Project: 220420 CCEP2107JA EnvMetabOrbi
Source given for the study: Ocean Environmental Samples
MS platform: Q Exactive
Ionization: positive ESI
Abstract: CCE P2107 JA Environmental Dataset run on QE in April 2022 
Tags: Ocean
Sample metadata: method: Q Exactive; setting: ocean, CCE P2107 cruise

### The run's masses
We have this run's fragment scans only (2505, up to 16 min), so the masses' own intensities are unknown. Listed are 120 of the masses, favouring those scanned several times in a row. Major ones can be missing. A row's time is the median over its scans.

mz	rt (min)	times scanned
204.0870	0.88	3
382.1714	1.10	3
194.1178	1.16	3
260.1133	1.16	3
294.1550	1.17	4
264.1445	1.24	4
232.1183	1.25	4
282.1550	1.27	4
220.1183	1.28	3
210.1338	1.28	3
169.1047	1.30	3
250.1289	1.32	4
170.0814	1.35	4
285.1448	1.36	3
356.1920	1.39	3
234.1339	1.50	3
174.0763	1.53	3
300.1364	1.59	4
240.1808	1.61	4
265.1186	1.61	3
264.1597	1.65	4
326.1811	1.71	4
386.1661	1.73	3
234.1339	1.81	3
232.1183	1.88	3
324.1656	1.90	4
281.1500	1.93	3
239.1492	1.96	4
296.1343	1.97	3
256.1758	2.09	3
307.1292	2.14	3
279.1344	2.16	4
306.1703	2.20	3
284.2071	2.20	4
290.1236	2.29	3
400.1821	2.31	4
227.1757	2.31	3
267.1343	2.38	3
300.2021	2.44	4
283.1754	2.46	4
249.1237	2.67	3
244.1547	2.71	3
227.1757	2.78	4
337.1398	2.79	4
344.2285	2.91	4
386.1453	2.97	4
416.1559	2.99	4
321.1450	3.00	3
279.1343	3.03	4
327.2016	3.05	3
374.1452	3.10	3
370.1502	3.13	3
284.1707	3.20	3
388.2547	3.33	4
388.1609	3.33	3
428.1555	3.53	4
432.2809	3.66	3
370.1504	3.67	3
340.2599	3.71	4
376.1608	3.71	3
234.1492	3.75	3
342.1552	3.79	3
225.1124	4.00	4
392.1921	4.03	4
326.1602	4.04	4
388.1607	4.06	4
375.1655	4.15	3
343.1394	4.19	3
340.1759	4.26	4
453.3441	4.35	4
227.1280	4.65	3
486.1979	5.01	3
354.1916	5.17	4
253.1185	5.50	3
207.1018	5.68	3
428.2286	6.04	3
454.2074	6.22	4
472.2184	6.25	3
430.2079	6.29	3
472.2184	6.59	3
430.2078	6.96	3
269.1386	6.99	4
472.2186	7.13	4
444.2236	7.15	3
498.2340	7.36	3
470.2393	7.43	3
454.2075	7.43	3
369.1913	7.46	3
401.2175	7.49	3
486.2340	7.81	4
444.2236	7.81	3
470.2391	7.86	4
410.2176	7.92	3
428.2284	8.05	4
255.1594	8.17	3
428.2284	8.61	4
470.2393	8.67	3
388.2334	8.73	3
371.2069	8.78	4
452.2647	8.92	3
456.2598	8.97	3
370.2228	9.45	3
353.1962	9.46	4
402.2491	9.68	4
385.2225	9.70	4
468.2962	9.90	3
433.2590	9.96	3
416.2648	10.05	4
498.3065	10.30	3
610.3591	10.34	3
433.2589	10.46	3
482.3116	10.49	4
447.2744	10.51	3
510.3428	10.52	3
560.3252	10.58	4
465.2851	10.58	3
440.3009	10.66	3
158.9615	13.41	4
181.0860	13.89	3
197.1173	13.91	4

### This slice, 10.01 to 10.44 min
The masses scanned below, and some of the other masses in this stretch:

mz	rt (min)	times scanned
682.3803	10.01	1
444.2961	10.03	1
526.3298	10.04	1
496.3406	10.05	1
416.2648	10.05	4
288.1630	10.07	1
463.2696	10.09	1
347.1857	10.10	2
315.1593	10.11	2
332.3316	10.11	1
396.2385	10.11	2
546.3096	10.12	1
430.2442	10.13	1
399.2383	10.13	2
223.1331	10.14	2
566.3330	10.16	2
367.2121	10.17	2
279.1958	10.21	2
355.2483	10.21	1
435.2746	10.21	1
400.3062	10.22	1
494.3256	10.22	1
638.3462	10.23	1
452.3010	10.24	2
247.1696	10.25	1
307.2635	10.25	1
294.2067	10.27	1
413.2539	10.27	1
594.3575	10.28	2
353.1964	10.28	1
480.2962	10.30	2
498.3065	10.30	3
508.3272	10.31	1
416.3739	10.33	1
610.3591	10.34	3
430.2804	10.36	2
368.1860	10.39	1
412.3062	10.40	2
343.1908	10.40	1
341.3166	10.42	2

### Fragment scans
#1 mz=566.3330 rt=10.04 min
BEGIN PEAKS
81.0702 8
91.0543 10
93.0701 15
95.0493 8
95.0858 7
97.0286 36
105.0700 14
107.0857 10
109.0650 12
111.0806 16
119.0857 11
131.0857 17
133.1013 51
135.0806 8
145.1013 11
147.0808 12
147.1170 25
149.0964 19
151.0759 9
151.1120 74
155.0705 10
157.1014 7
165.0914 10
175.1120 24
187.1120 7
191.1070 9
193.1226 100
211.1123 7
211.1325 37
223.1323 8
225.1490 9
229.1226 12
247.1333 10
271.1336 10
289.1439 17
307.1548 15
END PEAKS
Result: C30H48NO9+; most likely C30H44O9 as [M+NH4]+. No structure assigned.
Peak formulas, by exact mass: 307.1548 = C17H23O5+; 289.1439 = C17H21O4+; 271.1336 = C17H19O3+; 247.1333 = C15H19O3+; 229.1226 = C15H17O2+; 225.1490 = C13H21O3+; 223.1323 = C13H19O3+; 211.1325 = C12H19O3+; 211.1123 = C15H15O+; 193.1226 = C12H17O2+; 191.1070 = C12H15O2+; 187.1120 = C13H15O+; 175.1120 = C12H15O+; 165.0914 = C10H13O2+; 157.1014 = C12H13+; 155.0705 = C8H11O3+; 151.1120 = C10H15O+; 151.0759 = C9H11O2+; 149.0964 = C10H13O+; 147.1170 = C11H15+; 147.0808 = C10H11O+; 145.1013 = C11H13+; 135.0806 = C9H11O+; 133.1013 = C10H13+; 131.0857 = C10H11+; 119.0857 = C9H11+; 111.0806 = C7H11O+; 109.0650 = C7H9O+; 107.0857 = C8H11+; 105.0700 = C8H9+; 97.0286 = C5H5O2+; 95.0858 = C7H11+; 95.0493 = C6H7O+; 93.0701 = C7H9+; 91.0543 = C7H7+; 81.0702 = C6H9+

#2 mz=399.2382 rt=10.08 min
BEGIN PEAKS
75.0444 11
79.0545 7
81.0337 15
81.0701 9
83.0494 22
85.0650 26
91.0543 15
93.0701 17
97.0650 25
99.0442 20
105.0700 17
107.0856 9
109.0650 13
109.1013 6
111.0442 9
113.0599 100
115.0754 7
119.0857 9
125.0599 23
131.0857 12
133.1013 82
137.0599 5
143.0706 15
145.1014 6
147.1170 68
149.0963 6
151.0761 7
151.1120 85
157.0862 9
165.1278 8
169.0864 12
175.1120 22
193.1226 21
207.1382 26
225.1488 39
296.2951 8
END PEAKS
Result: The ion is C21H35O7+.
Peak formulas, by exact mass: 225.1488 = C13H21O3+ (C8H14O4 lost); 207.1382 = C13H19O2+ (C8H16O5 lost); 193.1226 = C12H17O2+; 175.1120 = C12H15O+; 169.0864 = C9H13O3+; 165.1278 = C11H17O+; 157.0862 = C8H13O3+; 151.1120 = C10H15O+; 151.0761 = C9H11O2+; 149.0963 = C10H13O+; 147.1170 = C11H15+; 145.1014 = C11H13+; 143.0706 = C7H11O3+; 137.0599 = C8H9O2+; 133.1013 = C10H13+; 131.0857 = C10H11+; 125.0599 = C7H9O2+; 119.0857 = C9H11+; 115.0754 = C6H11O2+; 113.0599 = C6H9O2+; 111.0442 = C6H7O2+; 109.1013 = C8H13+; 109.0650 = C7H9O+; 107.0856 = C8H11+; 105.0700 = C8H9+; 99.0442 = C5H7O2+; 97.0650 = C6H9O+; 93.0701 = C7H9+; 91.0543 = C7H7+; 85.0650 = C5H9O+; 83.0494 = C5H7O+; 81.0701 = C6H9+; 81.0337 = C5H5O+; 79.0545 = C6H7+; 75.0444 = C3H7O2+

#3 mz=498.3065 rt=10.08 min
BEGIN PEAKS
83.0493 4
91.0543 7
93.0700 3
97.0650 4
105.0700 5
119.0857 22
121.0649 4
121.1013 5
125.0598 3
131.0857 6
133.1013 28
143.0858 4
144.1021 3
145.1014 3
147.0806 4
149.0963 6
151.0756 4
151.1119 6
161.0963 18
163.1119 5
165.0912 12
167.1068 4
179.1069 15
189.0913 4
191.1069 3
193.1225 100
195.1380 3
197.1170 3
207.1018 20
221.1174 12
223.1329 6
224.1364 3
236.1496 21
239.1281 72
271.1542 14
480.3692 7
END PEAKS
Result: The ion is C26H44NO8+.
Peak formulas, by exact mass: 271.1542 = C14H23O5+; 239.1281 = C13H19O4+; 236.1496 = C10H22NO5+; 223.1329 = C13H19O3+; 221.1174 = C13H17O3+; 207.1018 = C12H15O3+; 193.1225 = C12H17O2+; 179.1069 = C11H15O2+; 165.0912 = C10H13O2+; 163.1119 = C11H15O+; 161.0963 = C11H13O+; 151.1119 = C10H15O+; 149.0963 = C10H13O+; 147.0806 = C10H11O+; 143.0858 = C11H11+; 133.1013 = C10H13+; 131.0857 = C10H11+; 121.1013 = C9H13+; 119.0857 = C9H11+; 105.0700 = C8H9+; 91.0543 = C7H7+; 83.0493 = C5H7O+

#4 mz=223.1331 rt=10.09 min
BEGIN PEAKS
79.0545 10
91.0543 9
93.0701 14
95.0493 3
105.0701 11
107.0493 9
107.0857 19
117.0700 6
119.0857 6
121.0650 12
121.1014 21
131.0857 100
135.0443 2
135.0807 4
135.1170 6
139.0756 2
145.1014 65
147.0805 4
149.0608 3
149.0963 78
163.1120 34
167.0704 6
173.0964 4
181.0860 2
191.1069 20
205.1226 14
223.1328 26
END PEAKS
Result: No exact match. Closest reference: Methyl jasmonate, CCC=CCC1C(=O)CCC1CC(=O)OC ([M+H]+ 225.1485), shifted by -2.0157 (-H2). Formula C13H18O3, [M+H]+. Likely change: two fewer hydrogens (one more ring or double bond). The formula is firmer than the structure.
Peak formulas, by exact mass: 223.1328 = C13H19O3+ (precursor); 205.1226 = C13H17O2+ (H2O lost); 191.1069 = C12H15O2+ (CH4O lost); 181.0860 = C10H13O3+ (C3H6 lost); 173.0964 = C12H13O+; 167.0704 = C9H11O3+ (C4H8 lost); 163.1120 = C11H15O+ (C2H4O2 lost); 149.0963 = C10H13O+ (C3H6O2 lost); 149.0608 = C9H9O2+ (C4H10O lost); 147.0805 = C10H11O+ (C3H8O2 lost); 145.1014 = C11H13+ (C2H6O3 lost); 139.0756 = C8H11O2+ (C5H8O lost); 131.0857 = C10H11+ (C3H8O3 lost); 121.1014 = C9H13+ (C4H6O3 lost); 121.0650 = C8H9O+ (C5H10O2 lost); 119.0857 = C9H11+ (C4H8O3 lost); 117.0700 = C9H9+ (C4H10O3 lost); 107.0857 = C8H11+ (C5H8O3 lost); 107.0493 = C7H7O+ (C6H12O2 lost); 105.0701 = C8H9+ (C5H10O3 lost); 95.0493 = C6H7O+ (C7H12O2 lost); 93.0701 = C7H9+ (C6H10O3 lost); 91.0543 = C7H7+ (C6H12O3 lost); 79.0545 = C6H7+ (C7H12O3 lost)

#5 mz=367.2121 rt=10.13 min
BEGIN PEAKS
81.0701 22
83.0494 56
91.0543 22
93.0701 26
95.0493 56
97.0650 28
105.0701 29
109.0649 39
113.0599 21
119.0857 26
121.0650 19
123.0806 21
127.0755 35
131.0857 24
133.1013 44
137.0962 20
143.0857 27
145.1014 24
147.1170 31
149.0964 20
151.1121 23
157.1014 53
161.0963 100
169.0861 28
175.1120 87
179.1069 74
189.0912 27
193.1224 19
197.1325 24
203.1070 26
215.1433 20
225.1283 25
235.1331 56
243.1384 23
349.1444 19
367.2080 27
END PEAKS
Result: The ion is C20H31O6+.
Peak formulas, by exact mass: 367.2080 = C20H31O6+ (precursor); 235.1331 = C14H19O3+ (C6H12O3 lost); 215.1433 = C15H19O+ (C5H12O5 lost); 203.1070 = C13H15O2+ (C7H16O4 lost); 197.1325 = C15H17+; 193.1224 = C12H17O2+ (C8H14O4 lost); 189.0912 = C12H13O2+ (C8H18O4 lost); 179.1069 = C11H15O2+ (C9H16O4 lost); 175.1120 = C12H15O+ (C8H16O5 lost); 169.0861 = C9H13O3+ (C11H18O3 lost); 161.0963 = C11H13O+; 157.1014 = C12H13+; 151.1121 = C10H15O+; 149.0964 = C10H13O+; 147.1170 = C11H15+; 145.1014 = C11H13+; 143.0857 = C11H11+; 137.0962 = C9H13O+; 133.1013 = C10H13+; 131.0857 = C10H11+; 127.0755 = C7H11O2+; 123.0806 = C8H11O+; 121.0650 = C8H9O+; 119.0857 = C9H11+; 113.0599 = C6H9O2+; 109.0649 = C7H9O+; 105.0701 = C8H9+; 97.0650 = C6H9O+; 95.0493 = C6H7O+; 93.0701 = C7H9+; 91.0543 = C7H7+; 83.0494 = C5H7O+; 81.0701 = C6H9+

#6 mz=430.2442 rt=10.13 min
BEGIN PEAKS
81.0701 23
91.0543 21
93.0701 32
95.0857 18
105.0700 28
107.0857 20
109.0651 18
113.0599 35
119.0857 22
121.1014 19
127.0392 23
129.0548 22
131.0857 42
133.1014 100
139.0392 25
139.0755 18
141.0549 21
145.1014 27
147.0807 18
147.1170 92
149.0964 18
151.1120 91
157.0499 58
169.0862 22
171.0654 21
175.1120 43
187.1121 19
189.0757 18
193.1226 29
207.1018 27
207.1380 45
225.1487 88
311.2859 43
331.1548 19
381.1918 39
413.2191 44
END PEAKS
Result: Ion formula probably C21H36NO8+.
Peak formulas, by exact mass: 381.1918 = C20H29O7+; 331.1548 = C19H23O5+; 225.1487 = C13H21O3+; 207.1380 = C13H19O2+; 207.1018 = C12H15O3+; 193.1226 = C12H17O2+; 189.0757 = C8H13O5+; 187.1121 = C13H15O+; 175.1120 = C12H15O+; 171.0654 = C8H11O4+; 169.0862 = C9H13O3+; 157.0499 = C7H9O4+; 151.1120 = C10H15O+; 149.0964 = C10H13O+; 147.1170 = C11H15+; 147.0807 = C10H11O+; 145.1014 = C11H13+; 141.0549 = C7H9O3+; 139.0755 = C8H11O2+; 139.0392 = C7H7O3+; 133.1014 = C10H13+; 131.0857 = C10H11+; 129.0548 = C6H9O3+; 127.0392 = C6H7O3+; 121.1014 = C9H13+; 119.0857 = C9H11+; 113.0599 = C6H9O2+; 109.0651 = C7H9O+; 107.0857 = C8H11+; 105.0700 = C8H9+; 95.0857 = C7H11+; 93.0701 = C7H9+; 91.0543 = C7H7+; 81.0701 = C6H9+

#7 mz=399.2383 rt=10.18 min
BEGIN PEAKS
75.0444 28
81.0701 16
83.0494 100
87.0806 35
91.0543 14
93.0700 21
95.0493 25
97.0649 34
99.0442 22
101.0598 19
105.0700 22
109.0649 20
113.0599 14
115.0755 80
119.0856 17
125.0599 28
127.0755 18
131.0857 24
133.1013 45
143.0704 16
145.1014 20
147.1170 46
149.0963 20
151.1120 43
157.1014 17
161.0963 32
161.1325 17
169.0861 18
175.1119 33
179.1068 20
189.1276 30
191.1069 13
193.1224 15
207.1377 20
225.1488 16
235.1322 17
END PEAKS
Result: The ion is C21H35O7+.
Peak formulas, by exact mass: 225.1488 = C13H21O3+ (C8H14O4 lost); 207.1377 = C13H19O2+ (C8H16O5 lost); 193.1224 = C12H17O2+; 191.1069 = C12H15O2+; 189.1276 = C13H17O+; 179.1068 = C11H15O2+; 175.1119 = C12H15O+; 169.0861 = C9H13O3+; 161.1325 = C12H17+; 161.0963 = C11H13O+; 157.1014 = C12H13+; 151.1120 = C10H15O+; 149.0963 = C10H13O+; 147.1170 = C11H15+; 145.1014 = C11H13+; 143.0704 = C7H11O3+; 133.1013 = C10H13+; 131.0857 = C10H11+; 127.0755 = C7H11O2+; 125.0599 = C7H9O2+; 119.0856 = C9H11+; 115.0755 = C6H11O2+; 113.0599 = C6H9O2+; 109.0649 = C7H9O+; 105.0700 = C8H9+; 101.0598 = C5H9O2+; 99.0442 = C5H7O2+; 97.0649 = C6H9O+; 95.0493 = C6H7O+; 93.0700 = C7H9+; 91.0543 = C7H7+; 87.0806 = C5H11O+; 83.0494 = C5H7O+; 81.0701 = C6H9+; 75.0444 = C3H7O2+

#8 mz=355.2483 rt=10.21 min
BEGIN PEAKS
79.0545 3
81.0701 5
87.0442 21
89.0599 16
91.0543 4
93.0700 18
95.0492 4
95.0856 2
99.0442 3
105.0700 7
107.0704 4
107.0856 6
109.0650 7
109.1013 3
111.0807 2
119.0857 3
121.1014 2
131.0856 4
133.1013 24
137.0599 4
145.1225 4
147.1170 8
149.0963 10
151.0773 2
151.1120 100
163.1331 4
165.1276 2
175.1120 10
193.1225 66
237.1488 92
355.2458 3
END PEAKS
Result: The ion is C20H35O5+.
Peak formulas, by exact mass: 355.2458 = C20H35O5+ (precursor); 237.1488 = C14H21O3+ (C6H14O2 lost); 193.1225 = C12H17O2+ (C8H18O3 lost); 175.1120 = C12H15O+; 151.1120 = C10H15O+; 149.0963 = C10H13O+; 147.1170 = C11H15+; 145.1225 = C8H17O2+; 133.1013 = C10H13+; 109.0650 = C7H9O+; 107.0856 = C8H11+; 105.0700 = C8H9+; 93.0700 = C7H9+; 87.0442 = C4H7O2+; 81.0701 = C6H9+

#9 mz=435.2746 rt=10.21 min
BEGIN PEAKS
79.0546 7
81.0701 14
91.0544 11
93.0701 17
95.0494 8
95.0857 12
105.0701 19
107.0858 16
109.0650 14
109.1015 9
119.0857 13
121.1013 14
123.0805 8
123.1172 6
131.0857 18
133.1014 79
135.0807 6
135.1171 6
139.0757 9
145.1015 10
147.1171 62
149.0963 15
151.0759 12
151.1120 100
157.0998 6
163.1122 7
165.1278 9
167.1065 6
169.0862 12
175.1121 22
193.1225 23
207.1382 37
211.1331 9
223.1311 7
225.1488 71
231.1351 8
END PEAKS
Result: The ion is C25H39O6+. Likely class: Fatty Acyls.
Peak formulas, by exact mass: 225.1488 = C13H21O3+; 211.1331 = C12H19O3+; 207.1382 = C13H19O2+; 193.1225 = C12H17O2+; 175.1121 = C12H15O+; 169.0862 = C9H13O3+; 167.1065 = C10H15O2+; 165.1278 = C11H17O+; 163.1122 = C11H15O+; 151.1120 = C10H15O+; 151.0759 = C9H11O2+; 149.0963 = C10H13O+; 147.1171 = C11H15+; 145.1015 = C11H13+; 139.0757 = C8H11O2+; 135.1171 = C10H15+; 135.0807 = C9H11O+; 133.1014 = C10H13+; 131.0857 = C10H11+; 123.1172 = C9H15+; 123.0805 = C8H11O+; 121.1013 = C9H13+; 119.0857 = C9H11+; 109.1015 = C8H13+; 109.0650 = C7H9O+; 107.0858 = C8H11+; 105.0701 = C8H9+; 95.0857 = C7H11+; 95.0494 = C6H7O+; 93.0701 = C7H9+; 91.0544 = C7H7+; 81.0701 = C6H9+; 79.0546 = C6H7+

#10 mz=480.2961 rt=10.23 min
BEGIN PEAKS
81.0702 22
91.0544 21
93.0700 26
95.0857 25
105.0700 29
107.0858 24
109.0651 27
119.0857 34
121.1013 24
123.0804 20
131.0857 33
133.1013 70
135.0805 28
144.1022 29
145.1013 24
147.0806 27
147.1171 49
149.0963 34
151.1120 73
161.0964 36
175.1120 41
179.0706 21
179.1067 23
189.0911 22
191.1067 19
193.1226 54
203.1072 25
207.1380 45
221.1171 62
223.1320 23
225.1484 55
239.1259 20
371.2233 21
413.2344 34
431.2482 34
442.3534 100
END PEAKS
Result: The ion is C26H42NO7+.
Peak formulas, by exact mass: 371.2233 = C23H31O4+; 225.1484 = C13H21O3+; 221.1171 = C13H17O3+; 207.1380 = C13H19O2+; 203.1072 = C13H15O2+; 193.1226 = C12H17O2+; 191.1067 = C12H15O2+; 189.0911 = C12H13O2+; 179.1067 = C11H15O2+; 179.0706 = C10H11O3+; 175.1120 = C12H15O+; 161.0964 = C11H13O+; 151.1120 = C10H15O+; 149.0963 = C10H13O+; 147.1171 = C11H15+; 147.0806 = C10H11O+; 145.1013 = C11H13+; 135.0805 = C9H11O+; 133.1013 = C10H13+; 131.0857 = C10H11+; 123.0804 = C8H11O+; 121.1013 = C9H13+; 119.0857 = C9H11+; 109.0651 = C7H9O+; 107.0858 = C8H11+; 105.0700 = C8H9+; 95.0857 = C7H11+; 93.0700 = C7H9+; 91.0544 = C7H7+; 81.0702 = C6H9+

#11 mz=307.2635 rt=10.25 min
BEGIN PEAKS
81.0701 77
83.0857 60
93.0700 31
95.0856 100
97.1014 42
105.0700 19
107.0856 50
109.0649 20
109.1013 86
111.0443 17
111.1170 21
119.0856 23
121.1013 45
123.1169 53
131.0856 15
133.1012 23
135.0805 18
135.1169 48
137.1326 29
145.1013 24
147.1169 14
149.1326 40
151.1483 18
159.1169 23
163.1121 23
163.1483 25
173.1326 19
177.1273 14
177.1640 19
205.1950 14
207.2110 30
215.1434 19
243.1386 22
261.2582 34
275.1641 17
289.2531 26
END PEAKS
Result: C20H35O2+; most likely C20H34O2 as [M+H]+. No structure assigned.
Peak formulas, by exact mass: 289.2531 = C20H33O+ (H2O lost); 261.2582 = C19H33+ (CH2O2 lost); 207.2110 = C15H27+ (C5H8O2 lost); 205.1950 = C15H25+ (C5H10O2 lost); 177.1640 = C13H21+ (C7H14O2 lost); 177.1273 = C12H17O+ (C8H18O lost); 163.1483 = C12H19+ (C8H16O2 lost); 163.1121 = C11H15O+ (C9H20O lost); 159.1169 = C12H15+; 151.1483 = C11H19+ (C9H16O2 lost); 149.1326 = C11H17+ (C9H18O2 lost); 147.1169 = C11H15+ (C9H20O2 lost); 145.1013 = C11H13+; 137.1326 = C10H17+ (C10H18O2 lost); 135.1169 = C10H15+ (C10H20O2 lost); 135.0805 = C9H11O+ (C11H24O lost); 133.1012 = C10H13+ (C10H22O2 lost); 131.0856 = C10H11+; 123.1169 = C9H15+ (C11H20O2 lost); 121.1013 = C9H13+ (C11H22O2 lost); 119.0856 = C9H11+ (C11H24O2 lost); 111.1170 = C8H15+ (C12H20O2 lost); 111.0443 = C6H7O2+ (C14H28 lost); 109.1013 = C8H13+ (C12H22O2 lost); 109.0649 = C7H9O+ (C13H26O lost); 107.0856 = C8H11+; 105.0700 = C8H9+; 97.1014 = C7H13+; 95.0856 = C7H11+; 93.0700 = C7H9+; 83.0857 = C6H11+; 81.0701 = C6H9+

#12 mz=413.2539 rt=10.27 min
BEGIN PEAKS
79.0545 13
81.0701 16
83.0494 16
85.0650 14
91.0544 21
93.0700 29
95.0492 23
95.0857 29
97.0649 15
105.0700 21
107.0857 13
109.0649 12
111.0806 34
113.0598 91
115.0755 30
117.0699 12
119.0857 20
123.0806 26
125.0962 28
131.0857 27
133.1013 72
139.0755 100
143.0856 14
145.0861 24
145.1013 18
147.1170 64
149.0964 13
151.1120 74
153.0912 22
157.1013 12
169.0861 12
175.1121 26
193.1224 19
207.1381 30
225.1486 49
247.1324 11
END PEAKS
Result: Ion formula probably C22H37O7+.
Peak formulas, by exact mass: 225.1486 = C13H21O3+ (C9H16O4 lost); 207.1381 = C13H19O2+; 193.1224 = C12H17O2+; 175.1121 = C12H15O+; 169.0861 = C9H13O3+; 157.1013 = C12H13+; 153.0912 = C9H13O2+; 151.1120 = C10H15O+; 149.0964 = C10H13O+; 147.1170 = C11H15+; 145.1013 = C11H13+; 145.0861 = C7H13O3+; 143.0856 = C11H11+; 139.0755 = C8H11O2+; 133.1013 = C10H13+; 131.0857 = C10H11+; 125.0962 = C8H13O+; 123.0806 = C8H11O+; 119.0857 = C9H11+; 117.0699 = C9H9+; 115.0755 = C6H11O2+; 113.0598 = C6H9O2+; 111.0806 = C7H11O+; 109.0649 = C7H9O+; 107.0857 = C8H11+; 105.0700 = C8H9+; 97.0649 = C6H9O+; 95.0857 = C7H11+; 95.0492 = C6H7O+; 93.0700 = C7H9+; 91.0544 = C7H7+; 85.0650 = C5H9O+; 83.0494 = C5H7O+; 81.0701 = C6H9+; 79.0545 = C6H7+

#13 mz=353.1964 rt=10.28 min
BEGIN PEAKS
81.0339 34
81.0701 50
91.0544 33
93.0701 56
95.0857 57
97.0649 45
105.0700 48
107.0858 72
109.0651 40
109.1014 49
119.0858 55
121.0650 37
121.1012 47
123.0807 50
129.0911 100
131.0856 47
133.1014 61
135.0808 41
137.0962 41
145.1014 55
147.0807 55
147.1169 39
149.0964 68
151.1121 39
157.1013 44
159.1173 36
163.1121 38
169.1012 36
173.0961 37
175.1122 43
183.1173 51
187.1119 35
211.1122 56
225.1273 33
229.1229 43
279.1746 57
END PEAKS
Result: C19H29O6+; most likely C19H28O6 as [M+H]+. No structure assigned.
Peak formulas, by exact mass: 225.1273 = C16H17O+; 187.1119 = C13H15O+ (C6H14O5 lost); 183.1173 = C14H15+; 175.1122 = C12H15O+ (C7H14O5 lost); 173.0961 = C12H13O+ (C7H16O5 lost); 169.1012 = C13H13+; 163.1121 = C11H15O+ (C8H14O5 lost); 159.1173 = C12H15+ (C7H14O6 lost); 157.1013 = C12H13+ (C7H16O6 lost); 151.1121 = C10H15O+; 149.0964 = C10H13O+; 147.1169 = C11H15+; 147.0807 = C10H11O+; 145.1014 = C11H13+; 137.0962 = C9H13O+; 135.0808 = C9H11O+; 133.1014 = C10H13+; 131.0856 = C10H11+; 129.0911 = C7H13O2+; 123.0807 = C8H11O+; 121.1012 = C9H13+; 121.0650 = C8H9O+; 119.0858 = C9H11+; 109.1014 = C8H13+; 109.0651 = C7H9O+; 107.0858 = C8H11+; 105.0700 = C8H9+; 97.0649 = C6H9O+; 95.0857 = C7H11+; 93.0701 = C7H9+; 91.0544 = C7H7+; 81.0701 = C6H9+; 81.0339 = C5H5O+

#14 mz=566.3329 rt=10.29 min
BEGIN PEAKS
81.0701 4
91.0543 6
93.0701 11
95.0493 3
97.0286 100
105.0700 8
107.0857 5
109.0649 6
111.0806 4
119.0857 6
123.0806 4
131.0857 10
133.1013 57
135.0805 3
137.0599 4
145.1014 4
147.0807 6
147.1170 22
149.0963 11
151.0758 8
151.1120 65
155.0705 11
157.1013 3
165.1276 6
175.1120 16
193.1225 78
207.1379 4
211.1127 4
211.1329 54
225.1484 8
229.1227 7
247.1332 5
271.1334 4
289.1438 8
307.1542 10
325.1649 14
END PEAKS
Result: C30H48NO9+; most likely C30H44O9 as [M+NH4]+. No structure assigned.
Peak formulas, by exact mass: 325.1649 = C17H25O6+; 307.1542 = C17H23O5+; 289.1438 = C17H21O4+; 247.1332 = C15H19O3+; 229.1227 = C15H17O2+; 225.1484 = C13H21O3+; 211.1329 = C12H19O3+; 211.1127 = C15H15O+; 193.1225 = C12H17O2+; 175.1120 = C12H15O+; 165.1276 = C11H17O+; 155.0705 = C8H11O3+; 151.1120 = C10H15O+; 151.0758 = C9H11O2+; 149.0963 = C10H13O+; 147.1170 = C11H15+; 147.0807 = C10H11O+; 133.1013 = C10H13+; 131.0857 = C10H11+; 123.0806 = C8H11O+; 119.0857 = C9H11+; 109.0649 = C7H9O+; 107.0857 = C8H11+; 105.0700 = C8H9+; 97.0286 = C5H5O2+; 93.0701 = C7H9+; 91.0543 = C7H7+; 81.0701 = C6H9+

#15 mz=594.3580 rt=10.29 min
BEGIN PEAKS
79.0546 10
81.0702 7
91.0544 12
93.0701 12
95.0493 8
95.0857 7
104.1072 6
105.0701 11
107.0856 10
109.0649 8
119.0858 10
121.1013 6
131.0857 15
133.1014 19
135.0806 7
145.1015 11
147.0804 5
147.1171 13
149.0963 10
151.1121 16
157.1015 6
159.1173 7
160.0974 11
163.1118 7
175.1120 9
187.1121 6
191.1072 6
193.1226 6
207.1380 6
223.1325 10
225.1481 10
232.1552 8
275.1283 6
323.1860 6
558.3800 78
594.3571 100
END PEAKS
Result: By mass alone: 163.1118 C11H15O+, 160.0974 C7H14NO3+, 159.1173 C12H15+, 157.1015 C12H13+, 151.1121 C10H15O+, 149.0963 C10H13O+, 147.1171 C11H15+, 147.0804 C10H11O+, 145.1015 C11H13+, 135.0806 C9H11O+, 133.1014 C10H13+, 131.0857 C10H11+, 121.1013 C9H13+, 119.0858 C9H11+, 109.0649 C7H9O+, 107.0856 C8H11+, 105.0701 C8H9+, 104.1072 C5H14NO+, 95.0857 C7H11+, 95.0493 C6H7O+, 93.0701 C7H9+, 91.0544 C7H7+, 81.0702 C6H9+, 79.0546 C6H7+. Often a marker: 91.0544 (benzyl or tropylium); isomers are possible.

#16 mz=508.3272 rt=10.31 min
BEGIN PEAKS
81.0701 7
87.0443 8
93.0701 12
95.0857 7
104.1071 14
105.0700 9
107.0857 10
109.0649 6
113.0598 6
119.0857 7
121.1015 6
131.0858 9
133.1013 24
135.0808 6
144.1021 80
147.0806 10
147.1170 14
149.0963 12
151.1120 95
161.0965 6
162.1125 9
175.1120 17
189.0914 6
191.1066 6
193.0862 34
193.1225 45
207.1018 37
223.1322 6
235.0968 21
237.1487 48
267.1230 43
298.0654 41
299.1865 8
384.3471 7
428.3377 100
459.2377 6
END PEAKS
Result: The ion is C28H46NO7+.
Peak formulas, by exact mass: 299.1865 = C16H27O5+; 267.1230 = C14H19O5+; 237.1487 = C14H21O3+; 235.0968 = C13H15O4+; 223.1322 = C13H19O3+; 207.1018 = C12H15O3+; 193.1225 = C12H17O2+; 193.0862 = C11H13O3+; 191.1066 = C12H15O2+; 189.0914 = C12H13O2+; 175.1120 = C12H15O+; 162.1125 = C7H16NO3+; 161.0965 = C11H13O+; 151.1120 = C10H15O+; 149.0963 = C10H13O+; 147.1170 = C11H15+; 147.0806 = C10H11O+; 135.0808 = C9H11O+; 133.1013 = C10H13+; 131.0858 = C10H11+; 121.1015 = C9H13+; 119.0857 = C9H11+; 113.0598 = C6H9O2+; 109.0649 = C7H9O+; 107.0857 = C8H11+; 105.0700 = C8H9+; 95.0857 = C7H11+; 93.0701 = C7H9+; 87.0443 = C4H7O2+; 81.0701 = C6H9+

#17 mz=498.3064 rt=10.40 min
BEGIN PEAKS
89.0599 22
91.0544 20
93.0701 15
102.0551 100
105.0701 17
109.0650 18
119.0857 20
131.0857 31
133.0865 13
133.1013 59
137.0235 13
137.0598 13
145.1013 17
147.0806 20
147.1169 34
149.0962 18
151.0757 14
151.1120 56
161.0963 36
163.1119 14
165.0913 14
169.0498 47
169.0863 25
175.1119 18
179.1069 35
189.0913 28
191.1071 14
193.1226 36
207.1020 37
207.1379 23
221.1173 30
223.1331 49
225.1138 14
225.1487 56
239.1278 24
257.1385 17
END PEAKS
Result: The ion is C26H44NO8+. Likely class: Fatty Acyls.
Peak formulas, by exact mass: 257.1385 = C13H21O5+; 239.1278 = C13H19O4+; 225.1487 = C13H21O3+; 223.1331 = C13H19O3+; 221.1173 = C13H17O3+; 207.1379 = C13H19O2+; 207.1020 = C12H15O3+; 193.1226 = C12H17O2+; 191.1071 = C12H15O2+; 189.0913 = C12H13O2+; 179.1069 = C11H15O2+; 175.1119 = C12H15O+; 169.0863 = C9H13O3+; 169.0498 = C8H9O4+; 165.0913 = C10H13O2+; 163.1119 = C11H15O+; 161.0963 = C11H13O+; 151.1120 = C10H15O+; 151.0757 = C9H11O2+; 149.0962 = C10H13O+; 147.1169 = C11H15+; 147.0806 = C10H11O+; 145.1013 = C11H13+; 137.0598 = C8H9O2+; 137.0235 = C7H5O3+; 133.1013 = C10H13+; 133.0865 = C6H13O3+; 131.0857 = C10H11+; 119.0857 = C9H11+; 109.0650 = C7H9O+; 105.0701 = C8H9+; 93.0701 = C7H9+; 91.0544 = C7H7+; 89.0599 = C4H9O2+

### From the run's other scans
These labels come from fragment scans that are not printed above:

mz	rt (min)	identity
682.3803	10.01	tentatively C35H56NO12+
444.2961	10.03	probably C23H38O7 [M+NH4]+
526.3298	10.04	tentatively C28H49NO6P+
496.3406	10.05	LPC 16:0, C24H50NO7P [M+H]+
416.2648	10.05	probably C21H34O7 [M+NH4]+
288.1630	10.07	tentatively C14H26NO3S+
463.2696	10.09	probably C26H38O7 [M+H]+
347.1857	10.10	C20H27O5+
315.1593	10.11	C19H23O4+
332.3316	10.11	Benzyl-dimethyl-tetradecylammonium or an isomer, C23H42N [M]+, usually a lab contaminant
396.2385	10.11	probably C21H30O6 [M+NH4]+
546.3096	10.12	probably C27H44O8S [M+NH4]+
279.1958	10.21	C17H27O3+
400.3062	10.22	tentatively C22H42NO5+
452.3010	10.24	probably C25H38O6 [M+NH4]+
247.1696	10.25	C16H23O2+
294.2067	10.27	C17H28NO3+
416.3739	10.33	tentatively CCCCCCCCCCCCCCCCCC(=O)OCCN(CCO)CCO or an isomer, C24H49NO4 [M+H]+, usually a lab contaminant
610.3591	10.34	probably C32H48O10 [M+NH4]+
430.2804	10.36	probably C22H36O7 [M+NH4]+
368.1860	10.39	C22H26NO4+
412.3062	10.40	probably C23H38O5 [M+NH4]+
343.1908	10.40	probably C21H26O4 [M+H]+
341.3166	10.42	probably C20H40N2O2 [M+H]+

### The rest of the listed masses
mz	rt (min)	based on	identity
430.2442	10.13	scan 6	tentatively C21H36NO8+
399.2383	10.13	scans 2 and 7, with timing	probably [M+H]+ of the molecule that gives 416.2648 (C21H34O7)
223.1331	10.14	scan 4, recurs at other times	probably C13H18O3 [M+H]+ (perhaps background, or a peak's tail)
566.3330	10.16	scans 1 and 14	probably C30H44O9 [M+NH4]+
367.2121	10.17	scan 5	C20H31O6+
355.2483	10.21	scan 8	C20H35O5+
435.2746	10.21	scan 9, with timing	probably [M+H]+ of the molecule that gives 452.3010 (C25H38O6)
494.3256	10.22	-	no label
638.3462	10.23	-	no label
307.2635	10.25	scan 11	probably C20H34O2 [M+H]+
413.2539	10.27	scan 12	tentatively C22H37O7+
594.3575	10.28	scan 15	no label
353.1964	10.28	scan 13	probably C19H28O6 [M+H]+
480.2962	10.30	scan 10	C26H42NO7+
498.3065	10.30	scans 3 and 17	C26H44NO8+
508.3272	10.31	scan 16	C28H46NO7+

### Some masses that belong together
- At 10.05 min, 2 masses probably come from one molecule, C21H34O7: 416.2648 [M+NH4]+ and 399.2383 [M+H]+.
- At 10.24 min, 2 masses probably come from one molecule, C25H38O6: 452.3010 [M+NH4]+ and 435.2746 [M+H]+.